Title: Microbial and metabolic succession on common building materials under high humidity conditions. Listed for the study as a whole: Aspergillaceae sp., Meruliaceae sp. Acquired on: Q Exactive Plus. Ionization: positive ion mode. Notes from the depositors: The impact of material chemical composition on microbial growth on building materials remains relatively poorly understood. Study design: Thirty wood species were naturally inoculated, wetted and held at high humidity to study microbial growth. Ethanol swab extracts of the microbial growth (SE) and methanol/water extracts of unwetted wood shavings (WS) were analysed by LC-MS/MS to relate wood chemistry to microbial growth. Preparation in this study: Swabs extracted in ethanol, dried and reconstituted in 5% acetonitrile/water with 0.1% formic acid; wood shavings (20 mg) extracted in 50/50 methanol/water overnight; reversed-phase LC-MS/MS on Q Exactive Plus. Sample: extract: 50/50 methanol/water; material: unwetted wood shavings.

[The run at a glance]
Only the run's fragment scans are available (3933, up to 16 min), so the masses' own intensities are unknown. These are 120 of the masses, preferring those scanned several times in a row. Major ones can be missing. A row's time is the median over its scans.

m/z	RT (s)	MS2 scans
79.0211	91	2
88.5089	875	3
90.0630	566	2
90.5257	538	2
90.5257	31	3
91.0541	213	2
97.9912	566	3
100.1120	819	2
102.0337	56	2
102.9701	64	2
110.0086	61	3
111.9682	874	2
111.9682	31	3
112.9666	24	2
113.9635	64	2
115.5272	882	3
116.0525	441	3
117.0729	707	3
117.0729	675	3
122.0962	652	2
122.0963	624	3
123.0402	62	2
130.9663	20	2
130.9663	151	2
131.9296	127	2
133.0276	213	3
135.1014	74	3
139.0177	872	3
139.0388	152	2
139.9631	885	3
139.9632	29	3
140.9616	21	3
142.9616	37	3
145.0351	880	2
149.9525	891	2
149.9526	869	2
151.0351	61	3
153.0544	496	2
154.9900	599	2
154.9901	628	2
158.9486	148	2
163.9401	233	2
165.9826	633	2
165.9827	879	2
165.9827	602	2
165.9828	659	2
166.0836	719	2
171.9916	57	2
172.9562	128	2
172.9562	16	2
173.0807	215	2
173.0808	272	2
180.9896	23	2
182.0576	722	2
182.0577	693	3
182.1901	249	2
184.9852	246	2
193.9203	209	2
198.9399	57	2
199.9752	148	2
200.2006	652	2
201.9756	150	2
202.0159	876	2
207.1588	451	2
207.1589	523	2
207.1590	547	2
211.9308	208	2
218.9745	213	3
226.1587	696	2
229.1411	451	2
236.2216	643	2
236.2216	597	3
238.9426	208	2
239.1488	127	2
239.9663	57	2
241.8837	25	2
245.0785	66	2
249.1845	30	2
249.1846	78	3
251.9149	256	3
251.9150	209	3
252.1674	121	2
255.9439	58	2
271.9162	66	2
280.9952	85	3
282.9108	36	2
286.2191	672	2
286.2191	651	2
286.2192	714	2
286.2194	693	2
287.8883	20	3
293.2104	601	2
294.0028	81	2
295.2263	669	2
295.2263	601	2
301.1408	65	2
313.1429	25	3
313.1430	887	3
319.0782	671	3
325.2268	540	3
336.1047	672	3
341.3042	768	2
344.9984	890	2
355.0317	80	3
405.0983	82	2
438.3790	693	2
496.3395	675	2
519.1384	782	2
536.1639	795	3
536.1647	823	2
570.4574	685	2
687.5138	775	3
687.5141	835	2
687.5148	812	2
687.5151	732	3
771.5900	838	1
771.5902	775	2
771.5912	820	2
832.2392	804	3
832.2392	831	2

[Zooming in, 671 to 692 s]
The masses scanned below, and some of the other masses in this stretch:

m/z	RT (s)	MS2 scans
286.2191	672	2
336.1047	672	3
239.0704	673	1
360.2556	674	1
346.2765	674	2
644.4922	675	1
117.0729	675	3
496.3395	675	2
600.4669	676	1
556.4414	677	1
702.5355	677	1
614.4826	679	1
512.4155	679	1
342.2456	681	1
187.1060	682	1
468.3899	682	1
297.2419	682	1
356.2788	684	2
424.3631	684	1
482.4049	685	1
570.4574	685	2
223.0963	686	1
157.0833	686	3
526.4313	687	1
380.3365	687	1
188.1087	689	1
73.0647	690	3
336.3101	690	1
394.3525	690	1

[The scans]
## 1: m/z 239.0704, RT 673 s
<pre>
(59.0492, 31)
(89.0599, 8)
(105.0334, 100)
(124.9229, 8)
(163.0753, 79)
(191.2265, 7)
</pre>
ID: Composition C15H11O3+; not identified further.

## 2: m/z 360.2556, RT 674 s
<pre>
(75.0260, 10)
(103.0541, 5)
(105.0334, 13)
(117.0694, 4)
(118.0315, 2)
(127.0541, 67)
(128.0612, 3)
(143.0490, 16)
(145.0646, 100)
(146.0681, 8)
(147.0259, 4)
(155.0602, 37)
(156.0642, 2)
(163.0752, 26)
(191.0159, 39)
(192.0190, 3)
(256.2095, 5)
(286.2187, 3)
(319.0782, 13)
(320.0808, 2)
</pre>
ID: Tentative formulas, best first: C19H38NO3S+ 0.59. Top candidate: [M+H]+ of C19H37NO3S. Assuming C19H38NO3S+: assigned product ions: 256.2095 C15H30NS+, 163.0752 C10H11O2+, 147.0259 C9H7S+, 145.0646 C10H9O+, 127.0541 C10H7+, 117.0694 C9H9+, 105.0334 C7H5O+, 103.0541 C8H7+, 75.0260 C3H7S+.

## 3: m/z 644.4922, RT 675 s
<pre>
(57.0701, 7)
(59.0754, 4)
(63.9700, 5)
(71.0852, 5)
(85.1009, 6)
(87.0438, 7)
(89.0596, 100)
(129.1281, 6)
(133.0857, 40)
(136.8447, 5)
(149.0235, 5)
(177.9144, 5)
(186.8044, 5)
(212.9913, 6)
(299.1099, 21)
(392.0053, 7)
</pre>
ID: [M+NH4]+ of C32H66O11; a weak lead is CCCCCCCCCCCCOCCOCCOCCOCCOCCOCCOCCOCCOCCOCCO or something close to it.
Peak formulas, by exact mass: 57.0701 C4H9+; 71.0852 C5H11+; 85.1009 C6H13+; 87.0438 C4H7O2+; 89.0596 C4H9O2+; 129.1281 C8H17O+; 133.0857 C6H13O3+; 149.0235 C8H5O3+

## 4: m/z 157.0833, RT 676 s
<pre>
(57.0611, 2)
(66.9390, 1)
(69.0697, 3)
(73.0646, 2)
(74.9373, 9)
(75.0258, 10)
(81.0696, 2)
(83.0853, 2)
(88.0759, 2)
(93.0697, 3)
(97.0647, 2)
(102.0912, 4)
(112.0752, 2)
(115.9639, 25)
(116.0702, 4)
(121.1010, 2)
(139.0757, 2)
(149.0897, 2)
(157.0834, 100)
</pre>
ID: Small ions: 116.0702 C5H10NO2+, 88.0759 C4H10NO+.

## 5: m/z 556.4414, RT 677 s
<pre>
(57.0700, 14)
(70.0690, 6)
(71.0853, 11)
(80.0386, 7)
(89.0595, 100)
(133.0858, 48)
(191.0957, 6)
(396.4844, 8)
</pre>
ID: [M+NH4]+ of C28H58O9; a weak lead is Octaethylene glycol monododecyl ether, CCCCCCCCCCCCOCCOCCOCCOCCOCCOCCOCCOCCO or something close to it. Likely class: Organooxygen compounds.
Peak formulas, by exact mass: 57.0700 C4H9+; 71.0853 C5H11+; 89.0595 C4H9O2+; 133.0858 C6H13O3+

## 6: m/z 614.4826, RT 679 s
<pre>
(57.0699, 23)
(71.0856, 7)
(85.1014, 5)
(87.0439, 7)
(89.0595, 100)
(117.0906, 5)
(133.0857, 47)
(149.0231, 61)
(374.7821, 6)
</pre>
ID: Ion C31H68NO10+, likely [M+NH4]+ of C31H64O10; structure open.
Chance of each structure for C31H64O10 [M+NH4]+: 45% CCCCCCCCCCCCCOCCOCCOCCOCCOCCOCCOCCOCCOCCO; 11% CC(C)CCCCCCCCCCOCCOCCOCCOCCOCCOCCOCCOCCOCCO; 44% not listed
Peak formulas, by exact mass: 57.0699 C4H9+; 71.0856 C5H11+; 85.1014 C6H13+; 87.0439 C4H7O2+; 89.0595 C4H9O2+; 117.0906 C6H13O2+; 133.0857 C6H13O3+; 149.0231 C8H5O3+

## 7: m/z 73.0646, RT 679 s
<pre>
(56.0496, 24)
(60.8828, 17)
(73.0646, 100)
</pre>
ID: Composition C4H9O+; not identified further. This scan alone may not settle the call.

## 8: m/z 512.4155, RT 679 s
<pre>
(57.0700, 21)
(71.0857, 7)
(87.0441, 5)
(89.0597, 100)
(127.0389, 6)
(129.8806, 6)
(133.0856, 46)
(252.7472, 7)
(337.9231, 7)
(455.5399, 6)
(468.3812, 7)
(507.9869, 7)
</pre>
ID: Likely Dodecylheptaglycol, CCCCCCCCCCCCOCCOCCOCCOCCOCCOCCOCCO or a close isomer (C26H54O8, [M+NH4]+). Likely class: Organooxygen compounds.
Peak formulas, by exact mass: 57.0700 C4H9+; 71.0857 C5H11+; 87.0441 C4H7O2+; 89.0597 C4H9O2+; 127.0389 C6H7O3+; 133.0856 C6H13O3+

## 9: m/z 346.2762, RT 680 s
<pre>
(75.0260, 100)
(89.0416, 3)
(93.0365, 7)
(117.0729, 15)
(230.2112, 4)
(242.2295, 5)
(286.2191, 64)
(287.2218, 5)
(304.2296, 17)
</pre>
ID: Mass differences fit C3H6 to 304.2296. Tentative formulas, best first: C19H40NO2S+ 0.24.

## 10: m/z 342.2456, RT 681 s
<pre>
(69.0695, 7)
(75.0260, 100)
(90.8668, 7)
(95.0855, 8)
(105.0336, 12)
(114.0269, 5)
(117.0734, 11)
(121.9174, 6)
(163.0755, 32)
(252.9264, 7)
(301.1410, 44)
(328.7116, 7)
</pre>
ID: Small ions: 95.0855 C7H11+, 69.0695 C5H9+.

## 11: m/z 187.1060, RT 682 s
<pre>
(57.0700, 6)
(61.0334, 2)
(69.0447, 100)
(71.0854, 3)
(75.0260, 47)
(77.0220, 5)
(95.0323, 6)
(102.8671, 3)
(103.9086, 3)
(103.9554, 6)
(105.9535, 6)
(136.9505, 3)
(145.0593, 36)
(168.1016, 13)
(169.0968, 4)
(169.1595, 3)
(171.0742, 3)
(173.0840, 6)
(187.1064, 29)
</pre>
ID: Mass differences fit C3H6 to 145.0593. Small ions: 145.0593 C5H9N2O3+, 69.0447 C3H5N2+, 57.0700 C4H9+.

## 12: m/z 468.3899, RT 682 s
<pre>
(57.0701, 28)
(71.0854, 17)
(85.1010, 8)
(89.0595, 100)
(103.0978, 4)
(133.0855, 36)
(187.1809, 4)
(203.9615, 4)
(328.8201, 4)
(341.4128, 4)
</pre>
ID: [M+NH4]+ of C24H50O7; a weak lead is Hexaethylene glycol monododecyl ether, CCCCCCCCCCCCOCCOCCOCCOCCOCCOCCO or something close to it. Likely class: Organooxygen compounds.
Peak formulas, by exact mass: 57.0701 C4H9+; 71.0854 C5H11+; 85.1010 C6H13+

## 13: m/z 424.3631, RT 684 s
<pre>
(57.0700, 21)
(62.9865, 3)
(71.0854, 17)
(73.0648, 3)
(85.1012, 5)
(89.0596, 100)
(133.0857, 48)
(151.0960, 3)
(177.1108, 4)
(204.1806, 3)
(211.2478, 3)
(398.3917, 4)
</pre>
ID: [M+NH4]+ of C22H46O6; a weak lead is Laureth-5, CCCCCCCCCCCCOCCOCCOCCOCCOCCO or something close to it. Likely class: Organooxygen compounds.
Peak formulas, by exact mass: 57.0700 C4H9+; 71.0854 C5H11+; 85.1012 C6H13+

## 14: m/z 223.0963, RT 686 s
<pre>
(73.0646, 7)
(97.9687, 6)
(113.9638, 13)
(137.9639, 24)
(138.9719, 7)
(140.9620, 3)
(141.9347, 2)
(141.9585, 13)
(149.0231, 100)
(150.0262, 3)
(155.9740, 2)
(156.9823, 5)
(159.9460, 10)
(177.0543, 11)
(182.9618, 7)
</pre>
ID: Tentatively Diethyl phthalate, CCOC(=O)c1ccccc1C(=O)OCC (C12H14O4, [M+H]+). Likely class: Benzene and substituted derivatives.
Chance of each structure for C12H14O4 [M+H]+: 62% Diethyl phthalate, CCOC(=O)c1ccccc1C(=O)OCC; 38% not listed
Peak formulas, by exact mass: 73.0646 C4H9O+; 149.0231 C8H5O3+ (loss of C4H10O); 177.0543 C10H9O3+ (loss of C2H6O)

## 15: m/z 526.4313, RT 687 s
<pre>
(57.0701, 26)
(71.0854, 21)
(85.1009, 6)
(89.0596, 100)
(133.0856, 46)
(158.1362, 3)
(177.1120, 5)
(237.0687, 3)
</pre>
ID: [M+NH4]+ of C27H56O8; a weak lead is CCCCCCCCCCCCCOCCOCCOCCOCCOCCOCCOCCO or something close to it. Likely class: Organooxygen compounds.
Peak formulas, by exact mass: 57.0701 C4H9+; 71.0854 C5H11+; 85.1009 C6H13+

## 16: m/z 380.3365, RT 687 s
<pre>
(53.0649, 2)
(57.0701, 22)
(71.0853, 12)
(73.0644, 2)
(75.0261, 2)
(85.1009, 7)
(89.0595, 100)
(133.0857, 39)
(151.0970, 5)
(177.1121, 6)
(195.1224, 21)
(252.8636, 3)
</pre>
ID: Likely 3,6,9,12-Tetraoxatetracosan-1-ol, CCCCCCCCCCCCOCCOCCOCCOCCO or a close isomer (C20H42O5, [M+NH4]+). Likely class: Organooxygen compounds.
Peak formulas, by exact mass: 57.0701 C4H9+; 71.0853 C5H11+; 85.1009 C6H13+; 151.0970 C6H15O4+; 195.1224 C8H19O5+

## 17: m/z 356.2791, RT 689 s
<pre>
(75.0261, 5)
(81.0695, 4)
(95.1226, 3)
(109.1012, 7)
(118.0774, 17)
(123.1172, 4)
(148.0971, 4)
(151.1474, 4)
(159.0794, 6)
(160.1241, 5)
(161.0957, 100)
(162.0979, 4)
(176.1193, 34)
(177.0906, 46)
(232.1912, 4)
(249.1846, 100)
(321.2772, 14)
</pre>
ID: Best ion formula, uncertain: C20H38NO4+.
Peak formulas, by exact mass: 109.1012 C8H13+; 118.0774 C9H10+•; 123.1172 C9H15+; 151.1474 C11H19+; 159.0794 C11H11O+; 161.0957 C11H13O+; 176.1193 C12H16O+•; 177.0906 C11H13O2+

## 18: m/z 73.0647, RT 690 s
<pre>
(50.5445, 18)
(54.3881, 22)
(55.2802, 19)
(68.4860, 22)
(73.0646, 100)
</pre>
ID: Best ion formula, uncertain: C4H9O+. This scan alone may not settle the call.

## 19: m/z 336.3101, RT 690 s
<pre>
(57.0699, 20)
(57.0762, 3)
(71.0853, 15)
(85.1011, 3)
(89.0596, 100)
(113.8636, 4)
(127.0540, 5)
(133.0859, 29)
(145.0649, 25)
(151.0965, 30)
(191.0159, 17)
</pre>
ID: Likely Triethylene Glycol Monododecyl Ether, CCCCCCCCCCCCOCCOCCOCCO or a close isomer (C18H38O4, [M+NH4]+). Likely class: Organooxygen compounds.
Peak formulas, by exact mass: 57.0699 C4H9+; 71.0853 C5H11+; 151.0965 C6H15O4+

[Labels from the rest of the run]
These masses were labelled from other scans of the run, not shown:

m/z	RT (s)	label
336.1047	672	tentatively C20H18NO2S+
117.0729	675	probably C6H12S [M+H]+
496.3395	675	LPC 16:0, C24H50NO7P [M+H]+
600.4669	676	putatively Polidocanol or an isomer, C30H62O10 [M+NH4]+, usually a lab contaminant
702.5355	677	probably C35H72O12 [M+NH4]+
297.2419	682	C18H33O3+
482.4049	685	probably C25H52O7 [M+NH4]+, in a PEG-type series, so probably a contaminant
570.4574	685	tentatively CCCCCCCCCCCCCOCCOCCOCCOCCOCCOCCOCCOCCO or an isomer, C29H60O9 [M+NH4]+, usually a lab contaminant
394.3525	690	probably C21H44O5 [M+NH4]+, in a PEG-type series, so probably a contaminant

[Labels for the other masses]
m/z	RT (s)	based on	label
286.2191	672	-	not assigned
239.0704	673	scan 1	probably C15H11O3+
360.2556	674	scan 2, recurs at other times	not assigned (perhaps background, or a peak's tail)
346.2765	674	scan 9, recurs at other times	not assigned (perhaps background, or a peak's tail)
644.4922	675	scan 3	tentatively CCCCCCCCCCCCOCCOCCOCCOCCOCCOCCOCCOCCOCCOCCO or an isomer, C32H66O11 [M+NH4]+, usually a lab contaminant
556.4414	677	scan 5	tentatively Octaethylene glycol monododecyl ether or an isomer, C28H58O9 [M+NH4]+, usually a lab contaminant
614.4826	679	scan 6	probably C31H64O10 [M+NH4]+, in a PEG-type series, so probably a contaminant
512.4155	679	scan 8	likely Dodecylheptaglycol or an isomer, C26H54O8 [M+NH4]+, usually a lab contaminant
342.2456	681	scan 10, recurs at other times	not assigned (perhaps background, or a peak's tail)
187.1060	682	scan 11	not assigned
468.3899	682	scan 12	tentatively Hexaethylene glycol monododecyl ether or an isomer, C24H50O7 [M+NH4]+, usually a lab contaminant
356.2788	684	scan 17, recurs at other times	tentatively C20H38NO4+ (perhaps background, or a peak's tail)
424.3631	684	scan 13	tentatively Laureth-5 or an isomer, C22H46O6 [M+NH4]+, usually a lab contaminant
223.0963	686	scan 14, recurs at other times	tentatively Diethyl phthalate, C12H14O4 [M+H]+, usually a lab contaminant (perhaps background, or a peak's tail)
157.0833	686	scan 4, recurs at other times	not assigned (perhaps background, or a peak's tail)
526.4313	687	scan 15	tentatively CCCCCCCCCCCCCOCCOCCOCCOCCOCCOCCOCCO or an isomer, C27H56O8 [M+NH4]+, usually a lab contaminant
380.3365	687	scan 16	likely 3,6,9,12-Tetraoxatetracosan-1-ol or an isomer, C20H42O5 [M+NH4]+, usually a lab contaminant
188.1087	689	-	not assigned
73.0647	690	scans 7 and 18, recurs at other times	probably C4H9O+ (perhaps background, or a peak's tail)
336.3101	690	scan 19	likely Triethylene Glycol Monododecyl Ether or an isomer, C18H38O4 [M+NH4]+, usually a lab contaminant